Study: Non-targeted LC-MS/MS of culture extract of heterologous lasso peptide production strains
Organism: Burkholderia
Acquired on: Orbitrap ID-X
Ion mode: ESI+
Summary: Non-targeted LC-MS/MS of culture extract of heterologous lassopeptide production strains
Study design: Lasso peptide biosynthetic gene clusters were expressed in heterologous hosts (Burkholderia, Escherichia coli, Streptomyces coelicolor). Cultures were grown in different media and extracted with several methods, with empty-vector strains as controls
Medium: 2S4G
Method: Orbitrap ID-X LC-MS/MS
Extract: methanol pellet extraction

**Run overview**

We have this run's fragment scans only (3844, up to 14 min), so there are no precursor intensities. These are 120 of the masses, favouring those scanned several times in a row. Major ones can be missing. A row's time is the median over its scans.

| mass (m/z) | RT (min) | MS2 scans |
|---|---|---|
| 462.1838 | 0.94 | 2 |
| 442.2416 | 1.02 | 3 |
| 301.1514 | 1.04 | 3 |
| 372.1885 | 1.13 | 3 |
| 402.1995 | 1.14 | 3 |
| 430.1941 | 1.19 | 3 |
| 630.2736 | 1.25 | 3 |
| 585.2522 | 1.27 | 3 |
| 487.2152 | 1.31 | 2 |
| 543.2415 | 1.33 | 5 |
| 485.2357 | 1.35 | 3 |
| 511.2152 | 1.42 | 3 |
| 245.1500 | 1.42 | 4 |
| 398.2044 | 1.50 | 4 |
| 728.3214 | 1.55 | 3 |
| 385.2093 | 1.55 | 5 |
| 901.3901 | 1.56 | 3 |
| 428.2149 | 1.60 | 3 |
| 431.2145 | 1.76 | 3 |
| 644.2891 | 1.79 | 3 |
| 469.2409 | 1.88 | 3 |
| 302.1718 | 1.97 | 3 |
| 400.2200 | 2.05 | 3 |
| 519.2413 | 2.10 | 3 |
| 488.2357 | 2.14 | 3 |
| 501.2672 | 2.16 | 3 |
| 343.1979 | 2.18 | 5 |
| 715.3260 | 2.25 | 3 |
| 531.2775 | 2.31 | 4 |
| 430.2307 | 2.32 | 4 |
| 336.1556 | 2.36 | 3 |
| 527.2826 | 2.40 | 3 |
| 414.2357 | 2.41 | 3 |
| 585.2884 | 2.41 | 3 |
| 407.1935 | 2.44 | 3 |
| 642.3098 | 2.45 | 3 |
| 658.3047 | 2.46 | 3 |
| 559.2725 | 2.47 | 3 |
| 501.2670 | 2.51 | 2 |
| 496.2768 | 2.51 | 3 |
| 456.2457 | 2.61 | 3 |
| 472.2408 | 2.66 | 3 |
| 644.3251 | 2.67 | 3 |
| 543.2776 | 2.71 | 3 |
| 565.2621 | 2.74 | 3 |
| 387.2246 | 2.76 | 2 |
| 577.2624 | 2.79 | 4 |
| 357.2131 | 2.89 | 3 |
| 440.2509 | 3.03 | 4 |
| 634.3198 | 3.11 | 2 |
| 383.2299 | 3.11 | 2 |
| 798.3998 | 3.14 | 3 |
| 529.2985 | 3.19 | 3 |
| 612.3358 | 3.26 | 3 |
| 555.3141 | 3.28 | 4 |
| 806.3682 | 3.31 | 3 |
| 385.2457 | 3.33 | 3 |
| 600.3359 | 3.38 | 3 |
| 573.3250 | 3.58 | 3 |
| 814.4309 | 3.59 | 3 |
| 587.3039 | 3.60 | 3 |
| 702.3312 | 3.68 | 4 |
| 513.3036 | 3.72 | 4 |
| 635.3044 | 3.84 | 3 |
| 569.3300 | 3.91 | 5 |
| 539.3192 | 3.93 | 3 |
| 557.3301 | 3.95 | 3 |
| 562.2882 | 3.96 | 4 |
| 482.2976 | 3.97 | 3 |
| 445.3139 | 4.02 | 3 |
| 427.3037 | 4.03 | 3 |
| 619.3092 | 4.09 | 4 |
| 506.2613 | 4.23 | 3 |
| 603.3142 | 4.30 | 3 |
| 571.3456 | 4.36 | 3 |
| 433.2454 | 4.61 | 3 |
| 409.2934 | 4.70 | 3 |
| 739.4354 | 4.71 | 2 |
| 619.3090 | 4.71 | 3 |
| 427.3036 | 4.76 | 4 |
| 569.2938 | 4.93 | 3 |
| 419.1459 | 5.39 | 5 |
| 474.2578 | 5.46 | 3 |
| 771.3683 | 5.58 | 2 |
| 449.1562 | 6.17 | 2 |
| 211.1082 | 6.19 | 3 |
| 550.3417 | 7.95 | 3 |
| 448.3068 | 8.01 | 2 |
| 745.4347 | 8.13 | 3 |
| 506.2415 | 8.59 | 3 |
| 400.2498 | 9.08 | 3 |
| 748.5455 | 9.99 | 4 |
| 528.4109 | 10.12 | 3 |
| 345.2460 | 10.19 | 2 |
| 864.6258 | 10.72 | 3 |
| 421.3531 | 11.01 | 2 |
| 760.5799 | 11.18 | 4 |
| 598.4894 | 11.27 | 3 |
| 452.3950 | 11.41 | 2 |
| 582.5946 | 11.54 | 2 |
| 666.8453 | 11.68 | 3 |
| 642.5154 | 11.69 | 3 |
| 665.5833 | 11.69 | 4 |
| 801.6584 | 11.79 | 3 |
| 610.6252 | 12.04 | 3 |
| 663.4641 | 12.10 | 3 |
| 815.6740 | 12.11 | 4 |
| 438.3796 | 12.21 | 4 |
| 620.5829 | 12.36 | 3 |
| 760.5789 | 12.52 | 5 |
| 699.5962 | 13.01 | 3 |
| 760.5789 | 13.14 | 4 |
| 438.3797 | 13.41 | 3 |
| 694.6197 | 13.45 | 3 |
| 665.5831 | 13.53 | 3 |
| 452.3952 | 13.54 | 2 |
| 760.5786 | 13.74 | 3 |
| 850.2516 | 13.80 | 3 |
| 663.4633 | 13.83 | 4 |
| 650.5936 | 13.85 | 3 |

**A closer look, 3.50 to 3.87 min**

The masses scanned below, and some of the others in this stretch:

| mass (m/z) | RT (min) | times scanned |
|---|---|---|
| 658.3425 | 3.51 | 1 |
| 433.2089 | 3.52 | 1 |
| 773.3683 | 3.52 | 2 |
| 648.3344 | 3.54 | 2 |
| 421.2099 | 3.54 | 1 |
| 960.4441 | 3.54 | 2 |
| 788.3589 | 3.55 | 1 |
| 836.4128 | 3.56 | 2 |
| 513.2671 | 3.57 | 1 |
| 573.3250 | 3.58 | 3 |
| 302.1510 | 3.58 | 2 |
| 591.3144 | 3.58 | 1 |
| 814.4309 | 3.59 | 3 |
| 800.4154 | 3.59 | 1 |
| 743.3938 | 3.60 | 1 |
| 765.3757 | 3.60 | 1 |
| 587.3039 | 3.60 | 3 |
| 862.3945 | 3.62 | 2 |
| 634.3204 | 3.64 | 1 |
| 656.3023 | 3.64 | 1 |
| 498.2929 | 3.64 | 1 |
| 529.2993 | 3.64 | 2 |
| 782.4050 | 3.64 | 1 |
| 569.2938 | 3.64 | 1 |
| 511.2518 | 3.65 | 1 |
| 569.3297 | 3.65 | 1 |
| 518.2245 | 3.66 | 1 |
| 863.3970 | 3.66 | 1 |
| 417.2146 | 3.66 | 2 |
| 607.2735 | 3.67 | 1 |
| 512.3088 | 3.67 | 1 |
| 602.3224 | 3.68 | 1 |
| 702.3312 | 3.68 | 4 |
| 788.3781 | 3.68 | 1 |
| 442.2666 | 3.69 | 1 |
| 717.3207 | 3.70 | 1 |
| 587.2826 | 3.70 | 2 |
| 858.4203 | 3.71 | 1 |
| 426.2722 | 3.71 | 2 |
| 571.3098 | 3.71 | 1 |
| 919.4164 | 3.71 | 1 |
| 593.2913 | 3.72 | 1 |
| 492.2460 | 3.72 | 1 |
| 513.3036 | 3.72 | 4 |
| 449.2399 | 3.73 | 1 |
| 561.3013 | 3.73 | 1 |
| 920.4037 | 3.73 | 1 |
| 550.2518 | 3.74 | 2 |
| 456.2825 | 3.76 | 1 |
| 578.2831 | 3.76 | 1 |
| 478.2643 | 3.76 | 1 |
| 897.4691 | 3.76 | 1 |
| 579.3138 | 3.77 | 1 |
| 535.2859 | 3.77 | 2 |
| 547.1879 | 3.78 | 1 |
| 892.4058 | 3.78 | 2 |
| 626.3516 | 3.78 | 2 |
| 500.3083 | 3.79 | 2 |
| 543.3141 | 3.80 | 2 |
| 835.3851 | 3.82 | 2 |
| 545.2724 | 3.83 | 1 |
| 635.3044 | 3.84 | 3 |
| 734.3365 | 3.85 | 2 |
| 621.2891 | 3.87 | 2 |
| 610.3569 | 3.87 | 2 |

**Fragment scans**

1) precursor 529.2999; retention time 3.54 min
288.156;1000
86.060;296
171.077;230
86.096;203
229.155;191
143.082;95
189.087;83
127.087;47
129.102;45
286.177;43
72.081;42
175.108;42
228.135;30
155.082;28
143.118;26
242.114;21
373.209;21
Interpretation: Ion formula probably C23H41N6O8+. Estimated probability 0.73.
Assigned peaks:
72.081: C4H10N+
86.060: C4H8NO+
86.096: C5H12N+
127.087: C6H11N2O+
129.102: C6H13N2O+
143.082: C6H11N2O2+
171.077: C7H11N2O3+
175.108: C7H15N2O3+
189.087: C7H13N2O4+
229.155: C11H21N2O3+
286.177: C13H24N3O4+
288.156: C12H22N3O5+

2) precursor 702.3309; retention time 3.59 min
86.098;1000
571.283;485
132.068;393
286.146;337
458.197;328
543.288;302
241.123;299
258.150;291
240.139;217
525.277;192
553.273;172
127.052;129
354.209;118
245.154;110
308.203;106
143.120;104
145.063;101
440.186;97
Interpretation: Ion C29H48N7O13+, likely [M+H]+ of C29H47N7O13; structure open. A better scan would help confirm this. Estimated probability 0.89.
Assigned peaks:
132.068: C8H8N2+•
145.063: C8H7N3+•
240.139: C16H18NO+
241.123: C16H17O2+
245.154: C16H21O2+
258.150: C16H20NO2+
286.146: C20H18N2+•
308.203: C10H26N7O4+
354.209: C11H28N7O6+
458.197: C16H32N3O12+
525.277: C21H41N4O11+ (C8H7N3O2 lost)
543.288: C21H43N4O12+ (C8H5N3O lost)
553.273: C22H41N4O12+ (C7H7N3O lost)
571.283: C22H43N4O13+ (C7H5N3 lost)

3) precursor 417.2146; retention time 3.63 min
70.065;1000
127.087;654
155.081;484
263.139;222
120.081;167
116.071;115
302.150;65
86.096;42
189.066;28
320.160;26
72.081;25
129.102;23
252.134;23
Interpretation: Ion C21H29N4O5+, likely [M+H]+ of C21H28N4O5; structure open. Estimated probability 0.98. Likely class: Polypeptides.
Ranked candidates for C21H28N4O5 [M+H]+:
NCC(=O)N1CCCC1C(=O)NC(Cc1ccccc1)C(=O)N1CCCC1C(=O)O (in silico): 0.21
other: 0.79
Assigned peaks:
70.065: C4H8N+
86.096: C5H12N+
116.071: C5H10NO2+
120.081: C8H10N+
127.087: C6H11N2O+
155.081: C7H11N2O2+
263.139: C14H19N2O3+ (C7H10N2O2 lost)
302.150: C16H20N3O3+ (C5H9NO2 lost)

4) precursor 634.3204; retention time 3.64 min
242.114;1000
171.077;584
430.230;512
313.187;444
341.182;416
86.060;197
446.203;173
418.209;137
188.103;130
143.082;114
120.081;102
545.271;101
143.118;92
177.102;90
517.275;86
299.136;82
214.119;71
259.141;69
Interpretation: Ion formula probably C29H44N7O9+. Estimated probability 0.83.
Assigned peaks:
86.060: C4H8NO+
120.081: C8H10N+
143.082: C6H11N2O2+
143.118: C7H15N2O+
171.077: C7H11N2O3+
177.102: C10H13N2O+
188.103: C7H14N3O3+
214.119: C9H16N3O3+
242.114: C10H16N3O4+
259.141: C10H19N4O4+
299.136: C12H19N4O5+
313.187: C14H25N4O4+
418.209: C20H28N5O5+
430.230: C18H32N5O7+
446.203: C21H28N5O6+ (C8H16N2O3 lost)
517.275: C25H37N6O6+ (C4H7NO3 lost)
545.271: C26H37N6O7+ (C3H7NO2 lost)

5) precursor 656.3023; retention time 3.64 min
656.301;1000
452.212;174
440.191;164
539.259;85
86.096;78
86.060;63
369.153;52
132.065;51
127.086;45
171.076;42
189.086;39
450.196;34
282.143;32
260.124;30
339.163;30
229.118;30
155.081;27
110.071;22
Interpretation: Ion formula probably C29H43N7NaO9+. Another ion of the same compound would help confirm this. Estimated probability 0.81.
Assigned peaks:
86.060: C4H8NO+
86.096: C5H12N+
110.071: C5H8N3+
127.086: C6H11N2O+
132.065: C5H10NO3+
155.081: C7H11N2O2+
171.076: C7H11N2O3+
539.259: C25H36N6NaO6+ (C4H7NO3 lost)
656.301: C29H43N7NaO9+ precursor

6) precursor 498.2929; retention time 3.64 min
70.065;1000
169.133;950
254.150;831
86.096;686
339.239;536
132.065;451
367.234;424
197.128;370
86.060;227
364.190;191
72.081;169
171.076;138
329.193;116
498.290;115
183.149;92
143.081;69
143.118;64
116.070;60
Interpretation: Ion C23H40N5O7+, likely [M+H]+ of C23H39N5O7; structure open. Estimated probability 0.98. Likely class: Polypeptides.
Assigned peaks:
70.065: C4H8N+
72.081: C4H10N+
86.060: C4H8NO+
86.096: C5H12N+
116.070: C5H10NO2+
132.065: C5H10NO3+
143.081: C6H11N2O2+
143.118: C7H15N2O+
169.133: C9H17N2O+
171.076: C7H11N2O3+
183.149: C10H19N2O+
197.128: C10H17N2O2+
254.150: C12H20N3O3+
367.234: C18H31N4O4+ (C5H9NO3 lost)
498.290: C23H40N5O7+ precursor

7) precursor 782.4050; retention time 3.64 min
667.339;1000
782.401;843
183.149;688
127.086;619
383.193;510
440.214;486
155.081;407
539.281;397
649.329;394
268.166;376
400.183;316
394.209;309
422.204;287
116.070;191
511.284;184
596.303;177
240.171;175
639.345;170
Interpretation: By mass alone: 155.081 C7H11N2O2+, 127.086 C6H11N2O+, 116.070 C5H10NO2+. No confident formula. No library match.

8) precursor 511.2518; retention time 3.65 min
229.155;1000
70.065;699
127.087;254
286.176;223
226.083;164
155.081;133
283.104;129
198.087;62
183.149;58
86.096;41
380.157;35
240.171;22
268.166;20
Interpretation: Ion formula probably C22H35N6O8+. Estimated probability 0.58.
Assigned peaks:
70.065: C4H8N+
86.096: C5H12N+
127.087: C6H11N2O+
155.081: C7H11N2O2+
183.149: C10H19N2O+
198.087: C8H12N3O3+
226.083: C9H12N3O4+
229.155: C11H21N2O3+
283.104: C11H15N4O5+
286.176: C13H24N3O4+

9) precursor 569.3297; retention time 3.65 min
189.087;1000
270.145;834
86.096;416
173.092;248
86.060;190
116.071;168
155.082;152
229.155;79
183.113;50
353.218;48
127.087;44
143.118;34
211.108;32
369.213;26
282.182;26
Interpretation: Ion formula probably C26H45N6O8+. A better scan would help confirm this. Estimated probability 0.84.
Assigned peaks:
86.060: C4H8NO+
86.096: C5H12N+
116.071: C5H10NO2+
127.087: C6H11N2O+
155.082: C7H11N2O2+
173.092: C7H13N2O3+
183.113: C9H15N2O2+
189.087: C7H13N2O4+
229.155: C11H21N2O3+
270.145: C12H20N3O4+

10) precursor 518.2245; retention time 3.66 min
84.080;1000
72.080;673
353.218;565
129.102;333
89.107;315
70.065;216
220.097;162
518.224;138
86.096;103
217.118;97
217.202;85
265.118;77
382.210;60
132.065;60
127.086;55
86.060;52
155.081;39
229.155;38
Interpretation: By mass alone: 132.065 C5H10NO3+, 89.107 C4H13N2+, 86.096 C5H12N+, 86.060 C4H8NO+, 84.080 C5H10N+, 72.080 C4H10N+, 70.065 C4H8N+. Often a marker: 84.080 (lysine or pipecolate immonium), 70.065 (proline immonium); isomers are possible. No confident formula. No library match.

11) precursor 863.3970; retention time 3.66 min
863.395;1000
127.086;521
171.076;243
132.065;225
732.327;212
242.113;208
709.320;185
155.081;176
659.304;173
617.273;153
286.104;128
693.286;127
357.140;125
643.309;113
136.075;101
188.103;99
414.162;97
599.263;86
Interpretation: By mass alone: 171.076 C7H11N2O3+, 132.065 C5H10NO3+. No confident formula. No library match.

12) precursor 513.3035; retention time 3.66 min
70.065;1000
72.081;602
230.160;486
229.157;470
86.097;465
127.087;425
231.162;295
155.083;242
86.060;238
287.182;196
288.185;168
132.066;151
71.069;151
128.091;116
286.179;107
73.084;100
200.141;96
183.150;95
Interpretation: Ion C23H41N6O7+, likely [M+H]+ of C23H40N6O7; structure open. Estimated probability 0.93. Likely class: Polypeptides. A better scan would help confirm this.
Assigned peaks:
70.065: C4H8N+
72.081: C4H10N+
86.060: C4H8NO+
86.097: C5H12N+
127.087: C6H11N2O+
132.066: C5H10NO3+
155.083: C7H11N2O2+
229.157: C14H19N3+•
231.162: C15H21NO+•
287.182: C11H23N6O3+

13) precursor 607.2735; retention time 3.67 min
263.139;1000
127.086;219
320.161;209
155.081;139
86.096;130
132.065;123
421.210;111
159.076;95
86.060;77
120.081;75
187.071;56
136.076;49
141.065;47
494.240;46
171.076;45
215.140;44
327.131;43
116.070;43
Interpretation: By mass alone: 159.076 C6H11N2O3+, 155.081 C7H11N2O2+, 132.065 C5H10NO3+, 127.086 C6H11N2O+, 120.081 C8H10N+, 86.096 C5H12N+, 86.060 C4H8NO+. Tentative formulas, best first: C26H43N2O14+ 0.17. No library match.

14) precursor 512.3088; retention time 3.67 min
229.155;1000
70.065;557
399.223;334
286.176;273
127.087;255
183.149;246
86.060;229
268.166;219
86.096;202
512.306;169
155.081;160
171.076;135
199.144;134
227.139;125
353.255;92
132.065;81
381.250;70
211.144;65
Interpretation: Ion C24H42N5O7+, likely [M+H]+ of C24H41N5O7; structure open. Estimated probability 0.96. Likely class: Polypeptides.
Assigned peaks:
70.065: C4H8N+
86.060: C4H8NO+
86.096: C5H12N+
127.087: C6H11N2O+
132.065: C5H10NO3+
155.081: C7H11N2O2+
171.076: C7H11N2O3+
183.149: C10H19N2O+
199.144: C10H19N2O2+
211.144: C11H19N2O2+
227.139: C11H19N2O3+
229.155: C11H21N2O3+
268.166: C13H22N3O3+
286.176: C13H24N3O4+
381.250: C19H33N4O4+ (C5H9NO3 lost)
399.223: C18H31N4O6+ (C6H11NO lost)
512.306: C24H42N5O7+ precursor

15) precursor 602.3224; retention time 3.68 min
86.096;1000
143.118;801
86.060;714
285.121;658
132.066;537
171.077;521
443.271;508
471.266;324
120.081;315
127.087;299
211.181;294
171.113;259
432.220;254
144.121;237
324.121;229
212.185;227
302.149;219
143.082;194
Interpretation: By mass alone: 171.113 C8H15N2O2+, 171.077 C7H11N2O3+, 143.118 C7H15N2O+, 143.082 C6H11N2O2+, 132.066 C5H10NO3+, 127.087 C6H11N2O+, 120.081 C8H10N+, 86.096 C5H12N+, 86.060 C4H8NO+. Often a marker: 120.081 (phenylalanine immonium), 86.096 (leucine or isoleucine immonium); isomers are possible. No confident formula. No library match.

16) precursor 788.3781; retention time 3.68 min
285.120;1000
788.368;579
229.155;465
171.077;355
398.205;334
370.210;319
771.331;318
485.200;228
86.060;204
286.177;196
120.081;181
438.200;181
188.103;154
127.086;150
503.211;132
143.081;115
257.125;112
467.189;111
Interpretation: By mass alone: 171.077 C7H11N2O3+, 143.081 C6H11N2O2+, 127.086 C6H11N2O+, 120.081 C8H10N+, 86.060 C4H8NO+. Often a marker: 120.081 (phenylalanine immonium); isomers are possible. No confident formula. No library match.

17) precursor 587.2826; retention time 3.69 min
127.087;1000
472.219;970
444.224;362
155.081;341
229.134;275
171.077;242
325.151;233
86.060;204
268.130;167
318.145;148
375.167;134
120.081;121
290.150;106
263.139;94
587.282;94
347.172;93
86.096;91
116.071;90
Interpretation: By mass alone: 171.077 C7H11N2O3+, 155.081 C7H11N2O2+, 127.087 C6H11N2O+, 120.081 C8H10N+, 116.071 C5H10NO2+, 86.096 C5H12N+, 86.060 C4H8NO+. Tentative formulas, best first: C27H43N2O12+ 0.12. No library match.

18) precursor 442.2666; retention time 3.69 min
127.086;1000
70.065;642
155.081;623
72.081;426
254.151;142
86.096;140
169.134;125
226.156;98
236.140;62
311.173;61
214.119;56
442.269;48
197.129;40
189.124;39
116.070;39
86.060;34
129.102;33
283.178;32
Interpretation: Tentatively CC(C)CC(N)C(=O)N1CCCC1C(=O)NCC(=O)NC(C(=O)NCC(=O)O)C(C)C or a related isomer (C20H35N5O6, [M+H]+). Estimated probability 0.51. Likely class: Polypeptides.
Assigned peaks:
70.065: C4H8N+
72.081: C4H10N+
86.096: C5H12N+
127.086: C6H11N2O+
155.081: C7H11N2O2+
169.134: C9H17N2O+
214.119: C9H16N3O3+
226.156: C11H20N3O2+
236.140: C12H18N3O2+
254.151: C12H20N3O3+ (C8H16N2O3 lost)
442.269: C20H36N5O6+ precursor

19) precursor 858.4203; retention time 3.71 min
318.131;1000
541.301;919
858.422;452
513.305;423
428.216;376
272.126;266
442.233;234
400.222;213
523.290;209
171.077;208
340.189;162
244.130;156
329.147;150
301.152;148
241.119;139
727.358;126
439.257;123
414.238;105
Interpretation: By mass alone: 171.077 C7H11N2O3+. No confident formula. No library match.

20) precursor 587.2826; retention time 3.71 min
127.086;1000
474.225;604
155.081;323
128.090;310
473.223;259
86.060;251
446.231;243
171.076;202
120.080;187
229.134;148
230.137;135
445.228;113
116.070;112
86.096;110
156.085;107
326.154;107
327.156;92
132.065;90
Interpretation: By mass alone: 171.076 C7H11N2O3+, 132.065 C5H10NO3+, 127.086 C6H11N2O+, 120.080 C8H10N+, 116.070 C5H10NO2+, 86.096 C5H12N+, 86.060 C4H8NO+. Often a marker: 120.080 (phenylalanine immonium); isomers are possible. No confident formula. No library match.

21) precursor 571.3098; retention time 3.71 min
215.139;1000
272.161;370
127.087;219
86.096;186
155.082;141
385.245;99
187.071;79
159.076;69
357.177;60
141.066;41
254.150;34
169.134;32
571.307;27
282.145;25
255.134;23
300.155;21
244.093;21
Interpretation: Ion C25H43N6O9+, likely [M+H]+ of C25H42N6O9; structure open. Estimated probability 0.86.
Assigned peaks:
86.096: C5H12N+
127.087: C6H11N2O+
141.066: C6H9N2O2+
155.082: C7H11N2O2+
159.076: C6H11N2O3+
187.071: C7H11N2O4+
215.139: C10H19N2O3+
272.161: C12H22N3O4+
357.177: C15H25N4O6+
571.307: C25H43N6O9+ precursor

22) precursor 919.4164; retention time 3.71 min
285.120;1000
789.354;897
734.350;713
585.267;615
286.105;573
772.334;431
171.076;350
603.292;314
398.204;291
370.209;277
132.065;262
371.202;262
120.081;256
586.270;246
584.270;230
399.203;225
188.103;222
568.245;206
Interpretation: By mass alone: 171.076 C7H11N2O3+, 132.065 C5H10NO3+, 120.081 C8H10N+. Often a marker: 120.081 (phenylalanine immonium); isomers are possible. No confident formula. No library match.

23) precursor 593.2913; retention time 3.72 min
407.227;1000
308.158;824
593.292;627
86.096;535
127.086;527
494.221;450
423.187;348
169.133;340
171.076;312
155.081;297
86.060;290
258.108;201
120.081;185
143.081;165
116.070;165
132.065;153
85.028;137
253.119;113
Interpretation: Appears at about the same time as scan 21, and together they fit one molecule, C25H42N6O9, as [M+H]+ there and [M+Na]+ here. From this scan alone: By mass alone: 171.076 C7H11N2O3+, 169.133 C9H17N2O+, 155.081 C7H11N2O2+, 143.081 C6H11N2O2+, 132.065 C5H10NO3+, 127.086 C6H11N2O+, 120.081 C8H10N+, 116.070 C5H10NO2+, 86.096 C5H12N+, 86.060 C4H8NO+, 85.028 C4H5O2+. Often a marker: 120.081 (phenylalanine immonium), 86.096 (leucine or isoleucine immonium); isomers are possible. No confident formula. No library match.

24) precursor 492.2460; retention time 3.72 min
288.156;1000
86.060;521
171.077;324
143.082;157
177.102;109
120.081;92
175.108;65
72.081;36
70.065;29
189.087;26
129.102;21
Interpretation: Ion C23H34N5O7+, likely [M+H]+ of C23H33N5O7; structure open. Estimated probability 0.99. Likely class: Carboxylic acids and derivatives.
Ranked candidates for C23H33N5O7 [M+H]+:
CC(C)C(NC(=O)CNC(=O)C1CC(O)CN1C(=O)C(Cc1ccccc1)NC(=O)CN)C(=O)O (in silico): 0.20
other: 0.80
Assigned peaks:
86.060: C4H8NO+
120.081: C8H10N+
143.082: C6H11N2O2+
171.077: C7H11N2O3+
175.108: C7H15N2O3+
177.102: C10H13N2O+
288.156: C12H22N3O5+

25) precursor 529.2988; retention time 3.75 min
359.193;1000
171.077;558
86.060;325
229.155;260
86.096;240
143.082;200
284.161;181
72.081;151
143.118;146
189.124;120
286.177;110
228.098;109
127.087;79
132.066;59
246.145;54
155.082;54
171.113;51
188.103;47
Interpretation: Ion C23H41N6O8+, likely [M+H]+ of C23H40N6O8; structure open. Estimated probability 0.96.
Assigned peaks:
72.081: C4H10N+
86.060: C4H8NO+
86.096: C5H12N+
127.087: C6H11N2O+
132.066: C5H10NO3+
143.082: C6H11N2O2+
143.118: C7H15N2O+
155.082: C7H11N2O2+
171.077: C7H11N2O3+
171.113: C8H15N2O2+
188.103: C7H14N3O3+
189.124: C8H17N2O3+
228.098: C9H14N3O4+
229.155: C11H21N2O3+
246.145: C10H20N3O4+
284.161: C13H22N3O4+
286.177: C13H24N3O4+
359.193: C15H27N4O6+ (C8H14N2O2 lost)

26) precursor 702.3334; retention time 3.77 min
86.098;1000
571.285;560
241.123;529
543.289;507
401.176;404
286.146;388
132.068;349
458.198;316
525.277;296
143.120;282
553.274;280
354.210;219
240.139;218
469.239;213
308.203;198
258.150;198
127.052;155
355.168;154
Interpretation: Ion formula probably C29H48N7O13+. A better scan would help confirm this. Estimated probability 0.51.
Assigned peaks:
132.068: C8H8N2+•
240.139: C16H18NO+
241.123: C16H17O2+
258.150: C16H20NO2+
286.146: C20H18N2+•
308.203: C10H26N7O4+
354.210: C11H28N7O6+
525.277: C21H41N4O11+ (C8H7N3O2 lost)

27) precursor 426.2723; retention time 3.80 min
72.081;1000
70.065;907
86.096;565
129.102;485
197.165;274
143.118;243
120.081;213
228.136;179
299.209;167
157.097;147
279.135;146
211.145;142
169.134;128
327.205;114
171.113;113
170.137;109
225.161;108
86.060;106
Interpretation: Ion C20H36N5O5+, likely [M+H]+ of C20H35N5O5; structure open. Estimated probability 0.96. Likely class: Carboxylic acids and derivatives.
Assigned peaks:
70.065: C4H8N+
72.081: C4H10N+
86.060: C4H8NO+
86.096: C5H12N+
120.081: C8H10N+
129.102: C6H13N2O+
143.118: C7H15N2O+
157.097: C7H13N2O2+
169.134: C9H17N2O+
171.113: C8H15N2O2+
197.165: C11H21N2O+
211.145: C11H19N2O2+
225.161: C12H21N2O2+

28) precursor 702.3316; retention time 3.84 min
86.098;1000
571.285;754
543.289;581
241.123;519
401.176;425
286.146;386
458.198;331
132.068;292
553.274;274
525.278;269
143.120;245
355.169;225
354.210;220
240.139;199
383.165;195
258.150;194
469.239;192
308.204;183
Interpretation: Ion C29H48N7O13+, likely [M+H]+ of C29H47N7O13; structure open. A better scan would help confirm this. Estimated probability 0.90.
Assigned peaks:
132.068: C8H8N2+•
240.139: C16H18NO+
241.123: C16H17O2+
308.204: C10H26N7O4+
354.210: C11H28N7O6+
525.278: C21H41N4O11+ (C8H7N3O2 lost)

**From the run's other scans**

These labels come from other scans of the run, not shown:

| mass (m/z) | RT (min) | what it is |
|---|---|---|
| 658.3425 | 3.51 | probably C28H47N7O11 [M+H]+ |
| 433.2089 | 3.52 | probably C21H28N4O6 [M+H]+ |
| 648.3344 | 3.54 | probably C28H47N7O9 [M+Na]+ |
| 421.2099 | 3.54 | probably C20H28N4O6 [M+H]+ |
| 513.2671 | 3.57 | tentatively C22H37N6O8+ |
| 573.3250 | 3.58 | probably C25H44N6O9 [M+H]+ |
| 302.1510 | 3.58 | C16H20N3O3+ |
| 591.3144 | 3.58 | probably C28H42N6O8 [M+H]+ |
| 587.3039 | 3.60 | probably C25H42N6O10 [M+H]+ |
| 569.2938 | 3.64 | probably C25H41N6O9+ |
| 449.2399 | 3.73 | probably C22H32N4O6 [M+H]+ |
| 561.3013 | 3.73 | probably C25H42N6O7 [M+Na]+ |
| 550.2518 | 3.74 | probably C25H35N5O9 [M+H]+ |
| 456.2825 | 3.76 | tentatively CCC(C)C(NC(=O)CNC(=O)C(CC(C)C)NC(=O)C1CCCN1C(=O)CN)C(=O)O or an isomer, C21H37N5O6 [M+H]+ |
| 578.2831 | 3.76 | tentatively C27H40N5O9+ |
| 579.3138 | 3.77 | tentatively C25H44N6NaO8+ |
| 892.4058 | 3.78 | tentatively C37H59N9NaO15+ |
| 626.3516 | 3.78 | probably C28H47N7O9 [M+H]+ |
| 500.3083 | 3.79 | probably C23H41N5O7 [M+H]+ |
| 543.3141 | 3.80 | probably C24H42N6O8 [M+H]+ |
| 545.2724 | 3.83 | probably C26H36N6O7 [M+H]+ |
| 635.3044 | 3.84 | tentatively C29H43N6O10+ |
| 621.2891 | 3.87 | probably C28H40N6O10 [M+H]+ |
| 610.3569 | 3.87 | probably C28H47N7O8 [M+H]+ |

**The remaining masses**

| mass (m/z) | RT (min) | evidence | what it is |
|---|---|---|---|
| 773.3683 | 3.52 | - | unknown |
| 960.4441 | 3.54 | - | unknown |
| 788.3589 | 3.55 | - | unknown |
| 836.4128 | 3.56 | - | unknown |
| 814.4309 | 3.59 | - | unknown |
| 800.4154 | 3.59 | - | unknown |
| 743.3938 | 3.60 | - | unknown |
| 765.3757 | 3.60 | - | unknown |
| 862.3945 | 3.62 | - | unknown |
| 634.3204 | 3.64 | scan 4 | tentatively C29H44N7O9+ |
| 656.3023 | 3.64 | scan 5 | tentatively C29H43N7NaO9+ |
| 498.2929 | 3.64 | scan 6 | probably C23H39N5O7 [M+H]+ |
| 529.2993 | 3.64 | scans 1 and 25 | probably C23H40N6O8 [M+H]+ |
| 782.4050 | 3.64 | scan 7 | unknown |
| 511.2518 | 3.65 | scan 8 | tentatively C22H35N6O8+ |
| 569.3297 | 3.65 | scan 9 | tentatively C26H45N6O8+ |
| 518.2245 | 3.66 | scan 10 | unknown |
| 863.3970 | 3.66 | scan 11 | unknown |
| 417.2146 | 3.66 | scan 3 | probably C21H28N4O5 [M+H]+ |
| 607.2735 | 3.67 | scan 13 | unknown |
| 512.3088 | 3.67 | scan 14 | probably C24H41N5O7 [M+H]+ |
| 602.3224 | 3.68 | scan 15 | unknown |
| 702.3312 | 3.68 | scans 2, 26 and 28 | probably C29H47N7O13 [M+H]+ |
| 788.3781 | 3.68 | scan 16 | unknown |
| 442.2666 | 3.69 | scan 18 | tentatively CC(C)CC(N)C(=O)N1CCCC1C(=O)NCC(=O)NC(C(=O)NCC(=O)O)C(C)C or an isomer, C20H35N5O6 [M+H]+ |
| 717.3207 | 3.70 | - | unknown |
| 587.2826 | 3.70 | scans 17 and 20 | unknown |
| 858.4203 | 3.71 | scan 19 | unknown |
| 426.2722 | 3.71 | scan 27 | probably C20H35N5O5 [M+H]+ |
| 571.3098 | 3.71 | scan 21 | probably C25H42N6O9 [M+H]+ |
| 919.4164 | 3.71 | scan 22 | unknown |
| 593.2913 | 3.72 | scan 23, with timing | probably [M+Na]+ of the molecule that gives 571.3098 (C25H42N6O9) |
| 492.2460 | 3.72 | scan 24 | probably C23H33N5O7 [M+H]+ |
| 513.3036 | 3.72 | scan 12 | probably C23H40N6O7 [M+H]+ |
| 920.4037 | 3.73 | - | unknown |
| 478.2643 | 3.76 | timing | probably [M+Na]+ of the molecule that gives 456.2825 (C21H37N5O6) |
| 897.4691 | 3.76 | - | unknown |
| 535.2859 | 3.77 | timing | probably [M+Na]+ of the molecule that gives 513.3036 (C23H40N6O7) |
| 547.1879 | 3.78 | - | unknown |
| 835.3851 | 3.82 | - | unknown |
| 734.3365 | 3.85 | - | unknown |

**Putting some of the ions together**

- At 3.71 min, 2 masses probably come from one molecule, C25H42N6O9: 571.3098 [M+H]+ and 593.2913 [M+Na]+.
- At 3.72 min, 2 masses probably come from one molecule, C23H40N6O7: 513.3036 [M+H]+ and 535.2859 [M+Na]+.
- At 3.76 min, 2 masses probably come from one molecule, tentatively CCC(C)C(NC(=O)CNC(=O)C(CC(C)C)NC(=O)C1CCCN1C(=O)CN)C(=O)O or an isomer (C21H37N5O6): 456.2825 [M+H]+ and 478.2643 [M+Na]+.